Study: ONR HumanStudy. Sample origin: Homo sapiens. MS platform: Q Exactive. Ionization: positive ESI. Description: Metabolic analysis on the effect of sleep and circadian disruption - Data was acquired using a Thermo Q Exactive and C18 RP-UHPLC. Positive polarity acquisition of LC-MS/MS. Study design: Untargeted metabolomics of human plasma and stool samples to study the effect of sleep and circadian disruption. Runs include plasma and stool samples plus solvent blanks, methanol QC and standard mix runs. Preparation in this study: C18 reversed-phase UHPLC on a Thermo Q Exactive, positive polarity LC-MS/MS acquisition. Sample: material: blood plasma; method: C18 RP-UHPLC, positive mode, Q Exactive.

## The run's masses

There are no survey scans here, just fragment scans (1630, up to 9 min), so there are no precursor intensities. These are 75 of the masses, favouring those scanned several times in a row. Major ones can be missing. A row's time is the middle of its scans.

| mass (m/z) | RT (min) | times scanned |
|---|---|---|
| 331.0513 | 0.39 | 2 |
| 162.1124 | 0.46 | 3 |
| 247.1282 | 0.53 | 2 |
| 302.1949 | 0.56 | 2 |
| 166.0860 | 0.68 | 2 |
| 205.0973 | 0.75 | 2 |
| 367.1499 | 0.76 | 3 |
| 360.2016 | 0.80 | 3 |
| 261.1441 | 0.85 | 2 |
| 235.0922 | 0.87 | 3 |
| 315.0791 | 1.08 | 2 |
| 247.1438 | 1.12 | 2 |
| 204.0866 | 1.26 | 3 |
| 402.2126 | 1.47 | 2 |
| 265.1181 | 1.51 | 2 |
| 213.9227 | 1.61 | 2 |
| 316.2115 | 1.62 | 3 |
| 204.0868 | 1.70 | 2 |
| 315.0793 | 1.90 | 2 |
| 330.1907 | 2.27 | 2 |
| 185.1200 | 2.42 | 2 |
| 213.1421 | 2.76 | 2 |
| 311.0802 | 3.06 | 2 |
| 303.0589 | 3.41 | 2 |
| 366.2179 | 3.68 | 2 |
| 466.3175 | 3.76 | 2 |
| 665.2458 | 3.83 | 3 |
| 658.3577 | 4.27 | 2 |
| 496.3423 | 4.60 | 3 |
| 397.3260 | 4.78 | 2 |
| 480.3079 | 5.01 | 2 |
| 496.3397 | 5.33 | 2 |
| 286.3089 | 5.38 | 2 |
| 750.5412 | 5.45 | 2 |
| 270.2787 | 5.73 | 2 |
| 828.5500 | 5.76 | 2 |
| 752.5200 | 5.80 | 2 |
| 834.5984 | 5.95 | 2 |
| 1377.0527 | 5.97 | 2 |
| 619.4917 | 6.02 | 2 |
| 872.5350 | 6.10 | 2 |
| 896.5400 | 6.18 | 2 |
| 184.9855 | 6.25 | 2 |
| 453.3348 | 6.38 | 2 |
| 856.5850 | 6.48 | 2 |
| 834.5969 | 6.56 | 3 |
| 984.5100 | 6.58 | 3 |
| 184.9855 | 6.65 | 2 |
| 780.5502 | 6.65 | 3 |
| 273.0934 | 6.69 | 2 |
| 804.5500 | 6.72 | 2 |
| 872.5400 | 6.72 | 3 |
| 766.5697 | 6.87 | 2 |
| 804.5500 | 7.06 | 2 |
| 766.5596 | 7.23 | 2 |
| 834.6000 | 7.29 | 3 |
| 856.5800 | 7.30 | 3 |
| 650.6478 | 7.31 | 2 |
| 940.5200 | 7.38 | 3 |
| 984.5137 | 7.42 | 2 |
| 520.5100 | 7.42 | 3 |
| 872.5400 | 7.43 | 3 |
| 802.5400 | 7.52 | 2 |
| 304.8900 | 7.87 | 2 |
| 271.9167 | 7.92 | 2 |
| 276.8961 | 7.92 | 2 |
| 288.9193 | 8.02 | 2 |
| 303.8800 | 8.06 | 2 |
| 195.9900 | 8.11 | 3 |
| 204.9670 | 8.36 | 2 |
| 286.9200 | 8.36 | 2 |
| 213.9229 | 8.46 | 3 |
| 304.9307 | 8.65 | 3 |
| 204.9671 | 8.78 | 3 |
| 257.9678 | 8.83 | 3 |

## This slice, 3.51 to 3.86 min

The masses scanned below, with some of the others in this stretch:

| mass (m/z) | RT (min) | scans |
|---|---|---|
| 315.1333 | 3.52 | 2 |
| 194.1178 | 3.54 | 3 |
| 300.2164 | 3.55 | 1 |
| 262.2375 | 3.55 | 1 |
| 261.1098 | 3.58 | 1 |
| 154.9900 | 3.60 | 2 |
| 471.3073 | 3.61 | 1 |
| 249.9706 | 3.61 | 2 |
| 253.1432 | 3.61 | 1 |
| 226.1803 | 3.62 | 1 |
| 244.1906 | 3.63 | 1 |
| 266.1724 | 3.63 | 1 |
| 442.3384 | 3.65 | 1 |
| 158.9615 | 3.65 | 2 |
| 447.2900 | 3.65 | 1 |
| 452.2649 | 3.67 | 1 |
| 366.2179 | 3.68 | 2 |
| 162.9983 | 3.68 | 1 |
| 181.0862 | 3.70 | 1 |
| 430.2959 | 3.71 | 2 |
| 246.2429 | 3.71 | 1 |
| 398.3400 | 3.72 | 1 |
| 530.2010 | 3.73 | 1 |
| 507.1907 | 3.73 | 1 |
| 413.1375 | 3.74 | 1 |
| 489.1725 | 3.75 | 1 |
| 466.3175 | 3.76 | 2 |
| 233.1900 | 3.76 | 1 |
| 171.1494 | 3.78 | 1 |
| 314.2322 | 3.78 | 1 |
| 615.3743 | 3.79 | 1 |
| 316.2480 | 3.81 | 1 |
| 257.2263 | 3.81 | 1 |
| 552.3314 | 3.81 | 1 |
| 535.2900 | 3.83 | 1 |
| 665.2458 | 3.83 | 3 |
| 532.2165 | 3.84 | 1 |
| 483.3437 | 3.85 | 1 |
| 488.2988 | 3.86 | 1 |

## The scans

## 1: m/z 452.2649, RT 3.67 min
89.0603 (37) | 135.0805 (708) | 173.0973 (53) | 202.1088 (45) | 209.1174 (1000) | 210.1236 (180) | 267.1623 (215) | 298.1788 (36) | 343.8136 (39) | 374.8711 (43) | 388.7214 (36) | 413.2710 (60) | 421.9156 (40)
Tentatively CC(O)COCC(O)COc1ccc(C(C)(C)c2ccc(OCC(O)CO)cc2)cc1 or a related isomer (C24H34O7, [M+NH4]+). Confidence 0.51. Class: Benzene and substituted derivatives.
Annotated peaks: 209.1174 = C12H17O3+ | 135.0805 = C9H11O+
Possible structures for C24H34O7 [M+NH4]+ (probability): CC(O)COCC(O)COc1ccc(C(C)(C)c2ccc(OCC(O)CO)cc2)cc1 (22%) | CC(C)(c1ccc(OCC(O)CO)cc1)c1ccc(OCC(O)COCCCO)cc1 (in silico) (7%) | something else (71%)

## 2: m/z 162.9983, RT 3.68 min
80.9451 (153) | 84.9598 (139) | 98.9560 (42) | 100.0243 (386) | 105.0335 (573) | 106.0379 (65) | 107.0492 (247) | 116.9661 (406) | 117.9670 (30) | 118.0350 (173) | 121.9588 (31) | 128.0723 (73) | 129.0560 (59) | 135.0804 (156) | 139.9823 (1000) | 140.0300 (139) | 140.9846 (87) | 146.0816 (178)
Reads as inorganic or metal-containing ion. A better scan would help confirm this. Confidence 0.78.

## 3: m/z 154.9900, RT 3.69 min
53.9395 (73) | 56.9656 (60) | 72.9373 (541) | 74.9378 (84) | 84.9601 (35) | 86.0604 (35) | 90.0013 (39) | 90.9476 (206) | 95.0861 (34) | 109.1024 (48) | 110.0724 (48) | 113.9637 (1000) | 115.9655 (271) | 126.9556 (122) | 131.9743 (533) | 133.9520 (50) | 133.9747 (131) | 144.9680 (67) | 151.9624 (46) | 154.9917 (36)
Reads as inorganic or metal-containing ion. Confidence 0.80.

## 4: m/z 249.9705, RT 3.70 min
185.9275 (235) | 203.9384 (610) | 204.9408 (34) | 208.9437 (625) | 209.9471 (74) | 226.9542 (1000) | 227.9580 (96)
Reads as inorganic or metal-containing ion. Confidence 0.80.

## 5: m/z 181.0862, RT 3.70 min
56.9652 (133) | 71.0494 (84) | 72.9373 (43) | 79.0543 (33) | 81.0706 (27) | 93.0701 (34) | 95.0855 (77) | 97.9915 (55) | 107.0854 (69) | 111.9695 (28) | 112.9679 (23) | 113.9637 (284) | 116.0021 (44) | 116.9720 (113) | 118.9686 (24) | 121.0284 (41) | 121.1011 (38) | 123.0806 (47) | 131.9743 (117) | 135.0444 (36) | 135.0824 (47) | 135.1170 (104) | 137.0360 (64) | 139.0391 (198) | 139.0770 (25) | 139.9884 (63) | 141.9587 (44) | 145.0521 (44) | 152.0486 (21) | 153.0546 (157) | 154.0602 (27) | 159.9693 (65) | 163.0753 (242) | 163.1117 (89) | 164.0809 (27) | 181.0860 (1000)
Ion formula C10H13O3+; adduct and structure open. May be an in-source fragment.

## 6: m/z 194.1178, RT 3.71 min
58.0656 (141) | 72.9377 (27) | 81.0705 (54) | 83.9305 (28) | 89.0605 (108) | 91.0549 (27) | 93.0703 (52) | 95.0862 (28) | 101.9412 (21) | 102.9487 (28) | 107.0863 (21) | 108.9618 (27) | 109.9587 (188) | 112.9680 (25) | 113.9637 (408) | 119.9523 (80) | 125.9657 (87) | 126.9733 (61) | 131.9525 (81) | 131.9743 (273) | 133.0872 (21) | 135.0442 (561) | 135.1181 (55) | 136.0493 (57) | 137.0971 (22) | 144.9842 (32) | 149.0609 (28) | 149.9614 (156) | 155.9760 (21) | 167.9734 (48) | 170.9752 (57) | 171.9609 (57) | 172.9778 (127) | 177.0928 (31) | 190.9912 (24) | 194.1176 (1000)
Tentative composition C11H16NO2+.

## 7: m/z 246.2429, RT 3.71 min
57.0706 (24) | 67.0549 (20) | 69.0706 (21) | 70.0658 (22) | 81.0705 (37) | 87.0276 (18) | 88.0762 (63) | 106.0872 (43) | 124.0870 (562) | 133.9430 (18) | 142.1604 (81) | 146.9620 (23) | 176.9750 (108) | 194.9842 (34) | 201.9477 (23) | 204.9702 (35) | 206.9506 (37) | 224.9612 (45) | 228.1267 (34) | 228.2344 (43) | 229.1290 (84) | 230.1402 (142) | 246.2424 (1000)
Tentative composition C14H32NO2+.

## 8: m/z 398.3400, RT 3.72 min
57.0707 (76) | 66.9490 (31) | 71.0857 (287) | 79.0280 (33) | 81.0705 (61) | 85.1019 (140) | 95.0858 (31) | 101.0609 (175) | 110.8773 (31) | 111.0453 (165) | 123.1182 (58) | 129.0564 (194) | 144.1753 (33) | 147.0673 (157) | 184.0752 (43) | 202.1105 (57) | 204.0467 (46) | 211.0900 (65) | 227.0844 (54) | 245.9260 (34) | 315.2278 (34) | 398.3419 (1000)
Tentative composition C27H44NO+. The call may need more than this one scan. Confidence 0.59.
Annotated peaks: 398.3419 = C27H44NO+ (precursor) | 147.0673 = C9H9NO+• | 144.1753 = C9H22N+ | 129.0564 = C9H7N+• | 95.0858 = C7H11+ | 85.1019 = C6H13+ | 81.0705 = C6H9+ | 71.0857 = C5H11+ | 57.0707 = C4H9+
Possible structures for C27H43NO [M+H]+ (probability): Solanidine, CC1CCC2C(C)C3C(CC4C5CC=C6CC(O)CCC6(C)C5CCC43C)N2C1 (26%) | CC1CCC2C(C)C3(C)C4CCC5C(CC=C6CC(O)CCC65C)C4CC3N2C1 (4%) | CC1CCC2C(C)C3CCC4C5CC=C6CC(O)CCC6(C)C5CCC34CN2C1 (3%) | Veralinine, CC1CCC(C(C)C2(C)CCC3C2=CCC2C3CC=C3CC(O)CCC32C)NC1 (3%) | something else (64%)

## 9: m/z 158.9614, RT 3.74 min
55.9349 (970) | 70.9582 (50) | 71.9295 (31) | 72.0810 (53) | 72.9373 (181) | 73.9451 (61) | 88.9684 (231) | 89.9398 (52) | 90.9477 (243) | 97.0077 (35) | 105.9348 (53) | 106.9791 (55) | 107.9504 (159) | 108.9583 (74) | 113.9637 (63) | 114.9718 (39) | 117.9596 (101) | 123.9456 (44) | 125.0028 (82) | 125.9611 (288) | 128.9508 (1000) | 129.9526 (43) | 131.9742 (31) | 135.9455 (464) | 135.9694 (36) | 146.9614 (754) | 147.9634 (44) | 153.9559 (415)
Reads as salt cluster ion. Confidence 0.80.

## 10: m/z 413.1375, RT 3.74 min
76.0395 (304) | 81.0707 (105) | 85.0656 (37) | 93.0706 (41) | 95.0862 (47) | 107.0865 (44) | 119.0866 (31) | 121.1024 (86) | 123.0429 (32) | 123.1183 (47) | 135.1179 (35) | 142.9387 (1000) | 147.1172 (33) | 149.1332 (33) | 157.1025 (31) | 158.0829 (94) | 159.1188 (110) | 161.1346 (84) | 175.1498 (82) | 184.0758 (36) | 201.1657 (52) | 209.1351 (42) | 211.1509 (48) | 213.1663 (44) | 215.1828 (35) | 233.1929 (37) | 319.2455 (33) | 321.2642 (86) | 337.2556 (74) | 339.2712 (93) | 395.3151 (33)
Low-mass fragments fit 81.0707 C6H9+, 76.0395 C2H6NO2+. Formula: undetermined. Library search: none.

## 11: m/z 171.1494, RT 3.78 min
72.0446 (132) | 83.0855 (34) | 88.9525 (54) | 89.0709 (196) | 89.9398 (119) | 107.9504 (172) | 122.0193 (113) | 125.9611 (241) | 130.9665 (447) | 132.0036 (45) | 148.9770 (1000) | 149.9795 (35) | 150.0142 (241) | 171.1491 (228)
Tentative composition C9H19N2O+. Some main peaks are unassigned, so the spectrum may be mixed.

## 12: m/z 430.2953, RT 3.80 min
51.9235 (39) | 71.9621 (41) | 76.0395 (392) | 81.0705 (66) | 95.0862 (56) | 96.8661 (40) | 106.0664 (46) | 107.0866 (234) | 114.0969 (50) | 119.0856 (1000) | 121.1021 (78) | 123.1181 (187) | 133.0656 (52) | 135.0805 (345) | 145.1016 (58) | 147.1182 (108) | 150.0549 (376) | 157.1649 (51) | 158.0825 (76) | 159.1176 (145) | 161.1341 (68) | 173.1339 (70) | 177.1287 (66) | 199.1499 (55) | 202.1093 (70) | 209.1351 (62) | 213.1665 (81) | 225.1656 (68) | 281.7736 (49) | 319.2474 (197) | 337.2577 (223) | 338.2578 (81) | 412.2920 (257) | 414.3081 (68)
Tentatively glycocholic acid, CC(CCC(=O)NCC(=O)O)C1CCC2C3C(O)CC4CC(O)CCC4(C)C3CC(O)C12C or a related isomer (C26H43NO6, [M+H-2H2O]+). Confidence 0.54. Class: Steroids and steroid derivatives. A better scan would help confirm this.
Annotated peaks: 159.1176 = C12H15+ | 150.0549 = C8H8NO2+ | 145.1016 = C11H13+ | 135.0805 = C9H11O+ | 133.0656 = C9H9O+ | 121.1021 = C9H13+ | 119.0856 = C9H11+ | 107.0866 = C8H11+ | 95.0862 = C7H11+ | 81.0705 = C6H9+ | 76.0395 = C2H6NO2+

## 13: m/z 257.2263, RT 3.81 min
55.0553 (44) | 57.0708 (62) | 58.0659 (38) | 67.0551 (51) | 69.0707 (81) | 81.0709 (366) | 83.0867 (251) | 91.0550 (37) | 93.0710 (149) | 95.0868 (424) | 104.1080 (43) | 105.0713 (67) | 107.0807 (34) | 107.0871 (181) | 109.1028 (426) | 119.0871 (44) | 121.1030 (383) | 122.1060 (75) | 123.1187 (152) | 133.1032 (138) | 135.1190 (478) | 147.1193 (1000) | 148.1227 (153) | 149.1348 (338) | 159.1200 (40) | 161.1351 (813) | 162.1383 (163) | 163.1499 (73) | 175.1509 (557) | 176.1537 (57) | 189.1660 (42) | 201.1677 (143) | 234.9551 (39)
Low-mass fragments fit 93.0710 C7H9+, 81.0709 C6H9+, 69.0707 C5H9+, 67.0551 C5H7+, 57.0708 C4H9+. Formula: undetermined. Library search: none.

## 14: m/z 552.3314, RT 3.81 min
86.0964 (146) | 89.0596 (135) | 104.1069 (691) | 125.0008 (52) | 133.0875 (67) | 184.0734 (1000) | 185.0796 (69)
A weak lead: LPC 18:2;O2, C26H50NO9P, [M+H]+. Confidence 0.89.
Annotated peaks: 184.0734 = C5H15NO4P+ | 125.0008 = C2H6O4P+ | 104.1069 = C5H14NO+ | 89.0596 = C4H9O2+ | 86.0964 = C5H12N+

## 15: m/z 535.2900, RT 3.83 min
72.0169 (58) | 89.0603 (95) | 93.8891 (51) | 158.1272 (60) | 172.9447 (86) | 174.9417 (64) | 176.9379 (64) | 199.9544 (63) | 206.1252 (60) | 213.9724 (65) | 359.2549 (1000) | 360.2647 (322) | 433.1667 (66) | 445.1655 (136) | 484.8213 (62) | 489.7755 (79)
Likely formula C27H44O9 ([M+Na]+, ion C27H44NaO9+). A better scan would help confirm this. Confidence 0.90.
Annotated peaks: 359.2549 = C21H36NaO3+ | 89.0603 = C4H9O2+
Possible structures for C27H44O9 [M+Na]+ (probability): Pregnanetriol 3a-O-b-glucuronide, CC(O)C1(O)CCC2C3CCC4CC(OC5OC(C(=O)O)C(O)C(O)C5O)CCC4(C)C3CCC21C (7%) | CC(O)C1CCC2C3CC(O)C4CC(OC5OC(C(=O)O)C(O)C(O)C5O)CCC4(C)C3CCC12C (3%) | something else (90%)

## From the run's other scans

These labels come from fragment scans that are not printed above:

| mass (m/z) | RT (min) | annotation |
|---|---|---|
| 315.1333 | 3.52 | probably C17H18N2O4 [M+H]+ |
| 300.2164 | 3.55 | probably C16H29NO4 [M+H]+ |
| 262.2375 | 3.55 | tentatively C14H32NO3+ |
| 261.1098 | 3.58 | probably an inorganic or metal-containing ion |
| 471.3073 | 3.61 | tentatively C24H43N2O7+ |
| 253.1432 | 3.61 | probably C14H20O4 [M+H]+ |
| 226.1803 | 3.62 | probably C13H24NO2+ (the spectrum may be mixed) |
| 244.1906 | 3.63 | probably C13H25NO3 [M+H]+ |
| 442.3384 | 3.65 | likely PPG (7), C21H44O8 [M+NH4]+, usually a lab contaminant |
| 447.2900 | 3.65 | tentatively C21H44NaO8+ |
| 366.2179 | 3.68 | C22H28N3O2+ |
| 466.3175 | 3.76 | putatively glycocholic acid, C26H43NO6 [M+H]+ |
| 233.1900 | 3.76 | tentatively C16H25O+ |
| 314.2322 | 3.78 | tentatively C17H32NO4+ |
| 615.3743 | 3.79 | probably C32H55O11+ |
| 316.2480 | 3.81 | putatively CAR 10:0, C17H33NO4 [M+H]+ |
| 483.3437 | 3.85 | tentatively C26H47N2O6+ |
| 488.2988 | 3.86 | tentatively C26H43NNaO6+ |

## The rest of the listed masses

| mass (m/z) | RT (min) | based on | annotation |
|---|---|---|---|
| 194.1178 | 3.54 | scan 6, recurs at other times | tentatively C11H16NO2+ (perhaps background, or a peak's tail) |
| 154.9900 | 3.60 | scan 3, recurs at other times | probably an inorganic or metal-containing ion (perhaps background, or a peak's tail) |
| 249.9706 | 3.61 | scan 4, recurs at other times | probably an inorganic or metal-containing ion (perhaps background, or a peak's tail) |
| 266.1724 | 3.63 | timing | probably [M+Na]+ of the molecule that gives 244.1906 (C13H25NO3) |
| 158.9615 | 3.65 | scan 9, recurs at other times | probably a salt cluster ion (perhaps background, or a peak's tail) |
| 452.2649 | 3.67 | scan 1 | tentatively CC(O)COCC(O)COc1ccc(C(C)(C)c2ccc(OCC(O)CO)cc2)cc1 or an isomer, C24H34O7 [M+NH4]+, usually a lab contaminant |
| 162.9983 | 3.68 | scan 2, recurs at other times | probably an inorganic or metal-containing ion (perhaps background, or a peak's tail) |
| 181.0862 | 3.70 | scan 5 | probably C10H13O3+ |
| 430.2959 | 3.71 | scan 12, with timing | probably [M+H-2H2O]+ of the molecule that gives 466.3175 (putatively glycocholic acid) |
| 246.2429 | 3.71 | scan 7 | tentatively C14H32NO2+ |
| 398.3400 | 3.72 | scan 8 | tentatively C27H44NO+ |
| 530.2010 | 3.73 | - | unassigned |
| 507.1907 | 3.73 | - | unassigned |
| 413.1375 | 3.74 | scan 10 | unassigned |
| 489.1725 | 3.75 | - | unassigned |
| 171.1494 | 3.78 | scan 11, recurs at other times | tentatively C9H19N2O+ (the spectrum may be mixed) (perhaps background, or a peak's tail) |
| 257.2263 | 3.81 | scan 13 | unassigned |
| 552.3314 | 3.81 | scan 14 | tentatively LPC 18:2;O2, C26H50NO9P [M+H]+ |
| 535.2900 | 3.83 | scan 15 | probably C27H44O9 [M+Na]+ |
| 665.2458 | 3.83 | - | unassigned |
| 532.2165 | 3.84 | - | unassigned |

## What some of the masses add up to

- At 3.63 min, 2 masses probably come from one molecule, C13H25NO3: 244.1906 [M+H]+ and 266.1724 [M+Na]+.
- At 3.76 min, 2 masses probably come from one molecule, putatively glycocholic acid (C26H43NO6): 466.3175 [M+H]+ and 430.2959 [M+H-2H2O]+.